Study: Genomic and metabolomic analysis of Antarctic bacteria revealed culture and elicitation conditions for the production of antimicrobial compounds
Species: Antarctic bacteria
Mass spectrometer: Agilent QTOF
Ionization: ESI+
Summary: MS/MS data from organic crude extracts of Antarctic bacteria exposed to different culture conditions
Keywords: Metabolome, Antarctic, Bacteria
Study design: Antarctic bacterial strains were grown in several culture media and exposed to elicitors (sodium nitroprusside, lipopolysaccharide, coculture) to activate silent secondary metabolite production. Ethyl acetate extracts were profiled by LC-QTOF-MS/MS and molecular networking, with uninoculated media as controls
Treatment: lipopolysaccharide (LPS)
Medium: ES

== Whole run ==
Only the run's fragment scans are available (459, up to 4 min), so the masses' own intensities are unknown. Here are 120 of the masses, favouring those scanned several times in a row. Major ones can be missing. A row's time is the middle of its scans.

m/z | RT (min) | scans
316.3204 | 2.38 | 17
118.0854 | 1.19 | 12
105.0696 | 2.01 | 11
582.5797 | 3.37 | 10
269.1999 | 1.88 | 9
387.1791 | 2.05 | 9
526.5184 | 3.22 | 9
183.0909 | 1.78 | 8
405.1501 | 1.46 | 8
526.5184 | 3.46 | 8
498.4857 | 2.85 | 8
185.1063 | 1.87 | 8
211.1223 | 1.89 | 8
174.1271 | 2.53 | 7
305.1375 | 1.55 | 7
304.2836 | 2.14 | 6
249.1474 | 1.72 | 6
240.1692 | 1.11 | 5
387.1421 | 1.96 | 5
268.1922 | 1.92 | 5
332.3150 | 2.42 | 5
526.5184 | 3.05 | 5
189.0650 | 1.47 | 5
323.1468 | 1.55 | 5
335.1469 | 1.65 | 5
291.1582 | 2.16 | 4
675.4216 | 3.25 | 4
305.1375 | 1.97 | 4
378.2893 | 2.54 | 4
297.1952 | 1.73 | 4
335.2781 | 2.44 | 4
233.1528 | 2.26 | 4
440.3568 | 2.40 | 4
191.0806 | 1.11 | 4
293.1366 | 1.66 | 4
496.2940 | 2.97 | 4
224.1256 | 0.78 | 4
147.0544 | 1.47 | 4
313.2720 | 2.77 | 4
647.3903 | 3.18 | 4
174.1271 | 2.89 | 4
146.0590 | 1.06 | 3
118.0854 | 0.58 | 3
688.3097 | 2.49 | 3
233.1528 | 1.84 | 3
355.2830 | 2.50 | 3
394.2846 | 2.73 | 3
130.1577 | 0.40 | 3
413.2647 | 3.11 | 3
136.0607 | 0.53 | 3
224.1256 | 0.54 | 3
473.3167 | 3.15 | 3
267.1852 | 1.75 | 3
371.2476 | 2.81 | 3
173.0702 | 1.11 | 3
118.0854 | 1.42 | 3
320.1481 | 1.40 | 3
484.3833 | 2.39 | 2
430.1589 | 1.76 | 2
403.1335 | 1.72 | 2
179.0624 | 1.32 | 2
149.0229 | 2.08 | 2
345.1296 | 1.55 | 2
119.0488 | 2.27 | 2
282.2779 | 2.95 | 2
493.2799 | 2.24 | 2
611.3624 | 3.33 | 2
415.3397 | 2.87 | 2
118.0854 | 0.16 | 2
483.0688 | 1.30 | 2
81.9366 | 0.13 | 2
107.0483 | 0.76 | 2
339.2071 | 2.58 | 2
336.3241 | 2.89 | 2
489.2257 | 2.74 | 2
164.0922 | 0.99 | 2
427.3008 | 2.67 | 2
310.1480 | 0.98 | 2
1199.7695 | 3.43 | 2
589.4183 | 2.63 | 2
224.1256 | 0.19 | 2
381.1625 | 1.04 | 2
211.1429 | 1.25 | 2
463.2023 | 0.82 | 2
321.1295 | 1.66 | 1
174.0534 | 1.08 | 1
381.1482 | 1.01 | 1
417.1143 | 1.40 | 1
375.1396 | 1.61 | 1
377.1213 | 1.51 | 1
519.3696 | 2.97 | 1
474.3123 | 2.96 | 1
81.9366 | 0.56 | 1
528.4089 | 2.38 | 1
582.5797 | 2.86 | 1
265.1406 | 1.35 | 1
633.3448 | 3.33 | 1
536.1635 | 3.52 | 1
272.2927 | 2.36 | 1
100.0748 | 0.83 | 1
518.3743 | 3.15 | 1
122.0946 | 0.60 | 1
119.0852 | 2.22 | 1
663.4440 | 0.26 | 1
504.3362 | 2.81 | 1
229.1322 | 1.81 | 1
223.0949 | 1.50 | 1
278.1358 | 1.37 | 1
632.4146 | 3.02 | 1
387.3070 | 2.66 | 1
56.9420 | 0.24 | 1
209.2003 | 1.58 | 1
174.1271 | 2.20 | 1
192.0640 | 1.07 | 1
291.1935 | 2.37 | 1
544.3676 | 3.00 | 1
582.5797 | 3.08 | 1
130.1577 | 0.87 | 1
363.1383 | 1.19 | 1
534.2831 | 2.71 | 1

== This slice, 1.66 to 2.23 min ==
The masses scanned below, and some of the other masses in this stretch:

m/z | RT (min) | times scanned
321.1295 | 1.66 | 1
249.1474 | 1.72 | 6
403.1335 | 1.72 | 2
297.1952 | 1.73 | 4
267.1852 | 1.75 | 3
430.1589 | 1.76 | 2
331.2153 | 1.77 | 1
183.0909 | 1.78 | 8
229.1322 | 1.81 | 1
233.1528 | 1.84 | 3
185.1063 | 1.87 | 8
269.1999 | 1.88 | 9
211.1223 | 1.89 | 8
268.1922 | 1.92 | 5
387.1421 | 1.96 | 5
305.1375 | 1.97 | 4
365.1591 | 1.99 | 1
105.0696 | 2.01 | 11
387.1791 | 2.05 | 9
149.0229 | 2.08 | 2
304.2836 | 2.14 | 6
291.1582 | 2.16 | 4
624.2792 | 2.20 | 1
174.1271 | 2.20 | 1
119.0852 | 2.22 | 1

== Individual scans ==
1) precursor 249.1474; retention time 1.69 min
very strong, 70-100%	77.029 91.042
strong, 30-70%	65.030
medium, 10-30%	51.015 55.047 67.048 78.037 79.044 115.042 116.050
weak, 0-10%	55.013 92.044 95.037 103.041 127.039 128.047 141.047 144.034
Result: Composition C15H21O3+; not identified further. A better scan would help confirm this. Some main peaks are unassigned, so the spectrum may be mixed.

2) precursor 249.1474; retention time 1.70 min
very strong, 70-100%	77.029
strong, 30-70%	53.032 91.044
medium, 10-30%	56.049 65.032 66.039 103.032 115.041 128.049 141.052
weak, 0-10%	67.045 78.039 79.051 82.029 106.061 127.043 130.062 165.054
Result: Composition C15H21O3+; not identified further. A better scan would help confirm this. Some main peaks are unassigned, so the spectrum may be mixed.

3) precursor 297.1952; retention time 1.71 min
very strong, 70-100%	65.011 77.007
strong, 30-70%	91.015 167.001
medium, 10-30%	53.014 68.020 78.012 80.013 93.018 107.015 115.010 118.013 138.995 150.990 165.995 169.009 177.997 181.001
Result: Composition C19H25N2O+; not identified further. A better scan would help confirm this. Some main peaks are unassigned, so the spectrum may be mixed.

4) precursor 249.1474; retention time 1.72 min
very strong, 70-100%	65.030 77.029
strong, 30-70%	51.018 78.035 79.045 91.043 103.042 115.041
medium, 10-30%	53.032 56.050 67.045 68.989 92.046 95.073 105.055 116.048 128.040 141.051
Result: Composition C15H21O3+; not identified further. A better scan would help confirm this. Some main peaks are unassigned, so the spectrum may be mixed.

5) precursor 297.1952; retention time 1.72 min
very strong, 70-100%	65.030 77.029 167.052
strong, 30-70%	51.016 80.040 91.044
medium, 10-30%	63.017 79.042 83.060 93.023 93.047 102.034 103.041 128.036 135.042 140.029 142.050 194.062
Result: Composition C19H25N2O+; not identified further. A better scan would help confirm this. Some main peaks are unassigned, so the spectrum may be mixed.

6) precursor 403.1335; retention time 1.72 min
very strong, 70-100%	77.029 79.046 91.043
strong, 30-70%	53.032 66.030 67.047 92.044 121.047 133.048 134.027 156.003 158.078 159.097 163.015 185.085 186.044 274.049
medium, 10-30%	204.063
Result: Ion formula probably C19H24NaO8+. A better scan would help confirm this. Some main peaks are unassigned, so the spectrum may be mixed.

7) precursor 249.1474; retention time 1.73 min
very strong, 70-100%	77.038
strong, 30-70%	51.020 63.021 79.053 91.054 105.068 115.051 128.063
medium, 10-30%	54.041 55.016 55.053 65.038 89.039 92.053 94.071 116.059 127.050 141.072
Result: Composition C15H21O3+; not identified further. A better scan would help confirm this. Some main peaks are unassigned, so the spectrum may be mixed.

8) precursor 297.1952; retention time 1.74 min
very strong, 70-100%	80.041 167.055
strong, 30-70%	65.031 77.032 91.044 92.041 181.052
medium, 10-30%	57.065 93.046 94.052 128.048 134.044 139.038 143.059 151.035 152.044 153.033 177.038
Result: Composition C19H25N2O+; not identified further. A better scan would help confirm this. Some main peaks are unassigned, so the spectrum may be mixed.

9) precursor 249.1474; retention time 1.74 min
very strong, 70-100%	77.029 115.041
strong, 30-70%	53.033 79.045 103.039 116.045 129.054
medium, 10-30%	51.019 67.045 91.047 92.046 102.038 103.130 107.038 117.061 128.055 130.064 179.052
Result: Ion formula probably C15H21O3+. A better scan would help confirm this. Some main peaks are unassigned, so the spectrum may be mixed.

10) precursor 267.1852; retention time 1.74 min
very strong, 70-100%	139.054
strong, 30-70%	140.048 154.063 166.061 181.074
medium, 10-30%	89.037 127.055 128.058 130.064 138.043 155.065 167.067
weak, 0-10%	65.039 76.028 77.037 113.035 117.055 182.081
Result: Probably not a sample metabolite as such: calcium adduct ion, CaC14H29NO+.

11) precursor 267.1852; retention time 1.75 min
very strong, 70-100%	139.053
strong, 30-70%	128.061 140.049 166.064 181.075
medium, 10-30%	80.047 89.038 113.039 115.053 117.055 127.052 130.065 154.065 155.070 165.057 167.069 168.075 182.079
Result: Probably not a sample metabolite as such: calcium adduct ion, CaC14H29NO+.

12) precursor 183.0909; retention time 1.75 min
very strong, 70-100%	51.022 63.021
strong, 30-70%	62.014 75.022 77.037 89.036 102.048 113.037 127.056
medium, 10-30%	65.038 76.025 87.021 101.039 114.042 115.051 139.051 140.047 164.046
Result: Ion C12H11N2+, likely [M+H]+ of C12H10N2; structure open. A better scan would help confirm this.
Annotated peaks: 113.037 = C9H5+ (C3H6N2 lost); 101.039 = C8H5+ (C4H6N2 lost); 77.037 = C6H5+; 65.038 = C5H5+; 63.021 = C5H3+; 51.022 = C4H3+

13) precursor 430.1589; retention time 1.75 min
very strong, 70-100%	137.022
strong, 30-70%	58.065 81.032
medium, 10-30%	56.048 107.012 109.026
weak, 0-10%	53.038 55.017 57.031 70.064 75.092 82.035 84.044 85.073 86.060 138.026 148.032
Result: By mass alone: 86.060 C4H8NO+, 84.044 C4H6NO+, 58.065 C3H8N+, 56.048 C3H6N+. Ranked ion formulas (unconfirmed): C21H24N3O7+, score 0.28.

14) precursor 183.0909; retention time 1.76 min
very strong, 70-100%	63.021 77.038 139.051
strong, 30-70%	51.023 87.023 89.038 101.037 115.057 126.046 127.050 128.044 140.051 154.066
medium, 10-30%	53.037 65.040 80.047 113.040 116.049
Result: Ion C12H11N2+, likely [M+H]+ of C12H10N2; structure open. Some main peaks are unassigned, so the spectrum may be mixed.

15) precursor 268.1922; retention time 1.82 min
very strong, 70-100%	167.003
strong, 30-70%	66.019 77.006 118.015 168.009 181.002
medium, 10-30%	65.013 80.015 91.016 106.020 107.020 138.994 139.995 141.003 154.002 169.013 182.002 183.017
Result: Ion formula probably C15H26NO3+. A better scan would help confirm this. Some main peaks are unassigned, so the spectrum may be mixed.

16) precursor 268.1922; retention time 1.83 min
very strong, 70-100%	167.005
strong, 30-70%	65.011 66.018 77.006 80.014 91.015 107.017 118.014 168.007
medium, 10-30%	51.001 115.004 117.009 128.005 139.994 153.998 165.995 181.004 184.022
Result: By mass alone: 80.014 C4H2NO+.

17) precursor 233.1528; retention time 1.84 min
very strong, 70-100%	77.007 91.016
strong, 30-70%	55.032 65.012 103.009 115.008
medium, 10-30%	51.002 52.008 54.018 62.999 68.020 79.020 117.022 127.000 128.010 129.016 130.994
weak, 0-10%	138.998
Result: Composition C15H21O2+; not identified further. A better scan would help confirm this. Some main peaks are unassigned, so the spectrum may be mixed.

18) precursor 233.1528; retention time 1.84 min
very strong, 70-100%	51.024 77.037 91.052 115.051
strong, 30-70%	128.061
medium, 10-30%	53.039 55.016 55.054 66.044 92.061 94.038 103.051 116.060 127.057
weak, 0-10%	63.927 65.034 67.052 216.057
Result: Ion C15H21O2+, likely [M+H]+ of C15H20O2; structure open.
Annotated peaks: 91.052 = C7H7+; 77.037 = C6H5+; 67.052 = C5H7+; 55.054 = C4H7+; 55.016 = C3H3O+; 53.039 = C4H5+; 51.024 = C4H3+

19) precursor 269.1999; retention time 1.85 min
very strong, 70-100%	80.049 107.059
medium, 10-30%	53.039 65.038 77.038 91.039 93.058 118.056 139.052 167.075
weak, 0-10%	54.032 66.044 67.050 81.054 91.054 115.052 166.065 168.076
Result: Ion C18H25N2+, likely [M+H]+ of C18H24N2; structure open. A better scan would help confirm this.
Annotated peaks: 107.059 = C6H7N2+; 91.054 = C7H7+; 80.049 = C5H6N+; 77.038 = C6H5+; 65.038 = C5H5+; 53.039 = C4H5+
Possible structures for C18H24N2 [M+H]+ (probability): 22% 6PPD, CC(C)CC(C)Nc1ccc(Nc2ccccc2)cc1; 11% 4-N-hexan-2-yl-1-N-phenylbenzene-1,4-diamine, CCCCC(C)Nc1ccc(Nc2ccccc2)cc1; 67% not listed

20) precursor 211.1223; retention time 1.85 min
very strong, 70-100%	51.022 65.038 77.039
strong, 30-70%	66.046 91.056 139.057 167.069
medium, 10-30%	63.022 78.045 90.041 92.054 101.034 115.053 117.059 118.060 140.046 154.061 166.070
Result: Ion C14H15N2+, likely [M+H]+ of C14H14N2; structure open. A better scan would help confirm this.
Annotated peaks: 115.053 = C9H7+ (C5H8N2 lost); 77.039 = C6H5+; 65.038 = C5H5+; 63.022 = C5H3+; 51.022 = C4H3+

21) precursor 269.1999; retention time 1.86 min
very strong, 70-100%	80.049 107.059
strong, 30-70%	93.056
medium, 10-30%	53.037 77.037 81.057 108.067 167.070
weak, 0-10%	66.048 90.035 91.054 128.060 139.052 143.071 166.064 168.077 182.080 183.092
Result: Likely 6PPD, CC(C)CC(C)Nc1ccc(Nc2ccccc2)cc1 (C18H24N2, [M+H]+). Likely class: Organonitrogen compounds.
Annotated peaks: 183.092 = C12H11N2+ (C6H14 lost); 107.059 = C6H7N2+; 91.054 = C7H7+; 90.035 = C6H4N+; 80.049 = C5H6N+; 77.037 = C6H5+ phenyl
Possible structures for C18H24N2 [M+H]+ (probability): 88% 6PPD, CC(C)CC(C)Nc1ccc(Nc2ccccc2)cc1; 4% 4-N-hexan-2-yl-1-N-phenylbenzene-1,4-diamine, CCCCC(C)Nc1ccc(Nc2ccccc2)cc1; 8% not listed

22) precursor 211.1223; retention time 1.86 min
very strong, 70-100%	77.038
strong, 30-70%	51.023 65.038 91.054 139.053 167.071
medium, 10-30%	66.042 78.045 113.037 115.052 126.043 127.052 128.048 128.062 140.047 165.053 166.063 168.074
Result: Ion C14H15N2+, likely [M+H]+ of C14H14N2; structure open.
Annotated peaks: 166.063 = C12H8N+ (C2H7N lost); 139.053 = C11H7+ (C3H8N2 lost); 128.048 = C9H6N+ (C5H9N lost); 127.052 = C10H7+ (C4H8N2 lost); 113.037 = C9H5+ (C5H10N2 lost); 91.054 = C7H7+; 77.038 = C6H5+; 65.038 = C5H5+; 51.023 = C4H3+
Possible structures for C14H14N2 [M+H]+ (probability): 7% N,N-diphenylaziridin-1-amine, c1ccc(N(c2ccccc2)N2CC2)cc1; 5% 2-ethenyl-1,1-diphenylhydrazine, C=CNN(c1ccccc1)c1ccccc1; 88% not listed

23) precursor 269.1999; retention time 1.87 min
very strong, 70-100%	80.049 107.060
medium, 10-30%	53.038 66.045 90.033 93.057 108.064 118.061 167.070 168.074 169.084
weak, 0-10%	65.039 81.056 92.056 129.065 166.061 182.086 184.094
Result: Likely 6PPD, CC(C)CC(C)Nc1ccc(Nc2ccccc2)cc1 (C18H24N2, [M+H]+). Likely class: Organonitrogen compounds.
Annotated peaks: 107.060 = C6H7N2+; 90.033 = C6H4N+; 80.049 = C5H6N+; 65.039 = C5H5+; 53.038 = C4H5+
Possible structures for C18H24N2 [M+H]+ (probability): 88% 6PPD, CC(C)CC(C)Nc1ccc(Nc2ccccc2)cc1; 4% 4-N-hexan-2-yl-1-N-phenylbenzene-1,4-diamine, CCCCC(C)Nc1ccc(Nc2ccccc2)cc1; 8% not listed

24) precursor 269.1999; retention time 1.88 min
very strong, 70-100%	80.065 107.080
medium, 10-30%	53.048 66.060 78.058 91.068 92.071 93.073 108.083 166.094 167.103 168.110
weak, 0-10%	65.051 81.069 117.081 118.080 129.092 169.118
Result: Composition C18H25N2+; not identified further. A better scan would help confirm this. Some main peaks are unassigned, so the spectrum may be mixed.

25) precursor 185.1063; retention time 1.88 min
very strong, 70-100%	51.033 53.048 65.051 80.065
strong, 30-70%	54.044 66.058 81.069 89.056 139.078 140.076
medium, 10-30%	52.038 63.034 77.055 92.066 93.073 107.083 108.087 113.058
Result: Composition C12H13N2+; not identified further. A better scan would help confirm this. Some main peaks are unassigned, so the spectrum may be mixed.

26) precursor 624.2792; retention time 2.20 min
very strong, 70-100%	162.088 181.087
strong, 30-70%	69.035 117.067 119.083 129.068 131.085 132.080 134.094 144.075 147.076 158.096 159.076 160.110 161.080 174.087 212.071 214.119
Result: By mass alone: 158.096 C11H12N+, 144.075 C5H10N3O2+, 131.085 C10H11+, 69.035 C4H5O+.

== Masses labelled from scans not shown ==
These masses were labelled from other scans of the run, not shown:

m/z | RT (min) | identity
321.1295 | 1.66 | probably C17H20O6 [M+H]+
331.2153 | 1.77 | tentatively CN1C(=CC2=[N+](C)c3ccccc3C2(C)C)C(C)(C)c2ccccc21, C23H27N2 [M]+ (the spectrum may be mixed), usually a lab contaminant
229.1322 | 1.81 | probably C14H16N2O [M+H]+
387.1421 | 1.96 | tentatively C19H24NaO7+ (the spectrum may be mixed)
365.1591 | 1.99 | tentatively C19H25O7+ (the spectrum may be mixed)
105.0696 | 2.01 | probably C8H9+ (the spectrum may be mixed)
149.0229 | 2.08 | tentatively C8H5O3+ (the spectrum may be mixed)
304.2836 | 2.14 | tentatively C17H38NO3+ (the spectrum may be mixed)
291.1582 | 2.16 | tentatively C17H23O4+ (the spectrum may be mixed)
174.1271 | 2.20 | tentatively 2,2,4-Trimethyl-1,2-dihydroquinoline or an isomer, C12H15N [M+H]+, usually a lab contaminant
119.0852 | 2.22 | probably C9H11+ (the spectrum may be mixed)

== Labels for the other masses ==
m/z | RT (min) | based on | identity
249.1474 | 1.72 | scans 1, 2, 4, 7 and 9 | probably C15H21O3+ (the spectrum may be mixed)
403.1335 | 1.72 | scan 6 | tentatively C19H24NaO8+ (the spectrum may be mixed)
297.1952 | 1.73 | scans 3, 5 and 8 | probably C19H25N2O+ (the spectrum may be mixed)
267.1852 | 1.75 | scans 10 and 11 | probably a calcium adduct ion
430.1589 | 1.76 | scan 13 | not assigned
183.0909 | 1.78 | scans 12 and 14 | probably C12H10N2 [M+H]+
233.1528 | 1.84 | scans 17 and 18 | probably C15H20O2 [M+H]+
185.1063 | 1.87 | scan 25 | probably C12H13N2+ (the spectrum may be mixed)
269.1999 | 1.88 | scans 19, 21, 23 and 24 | likely 6PPD, C18H24N2 [M+H]+, usually a lab contaminant
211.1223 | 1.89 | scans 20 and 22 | probably C14H14N2 [M+H]+
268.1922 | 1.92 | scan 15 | tentatively C15H26NO3+ (the spectrum may be mixed)
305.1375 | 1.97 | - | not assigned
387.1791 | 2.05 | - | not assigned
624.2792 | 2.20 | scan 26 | not assigned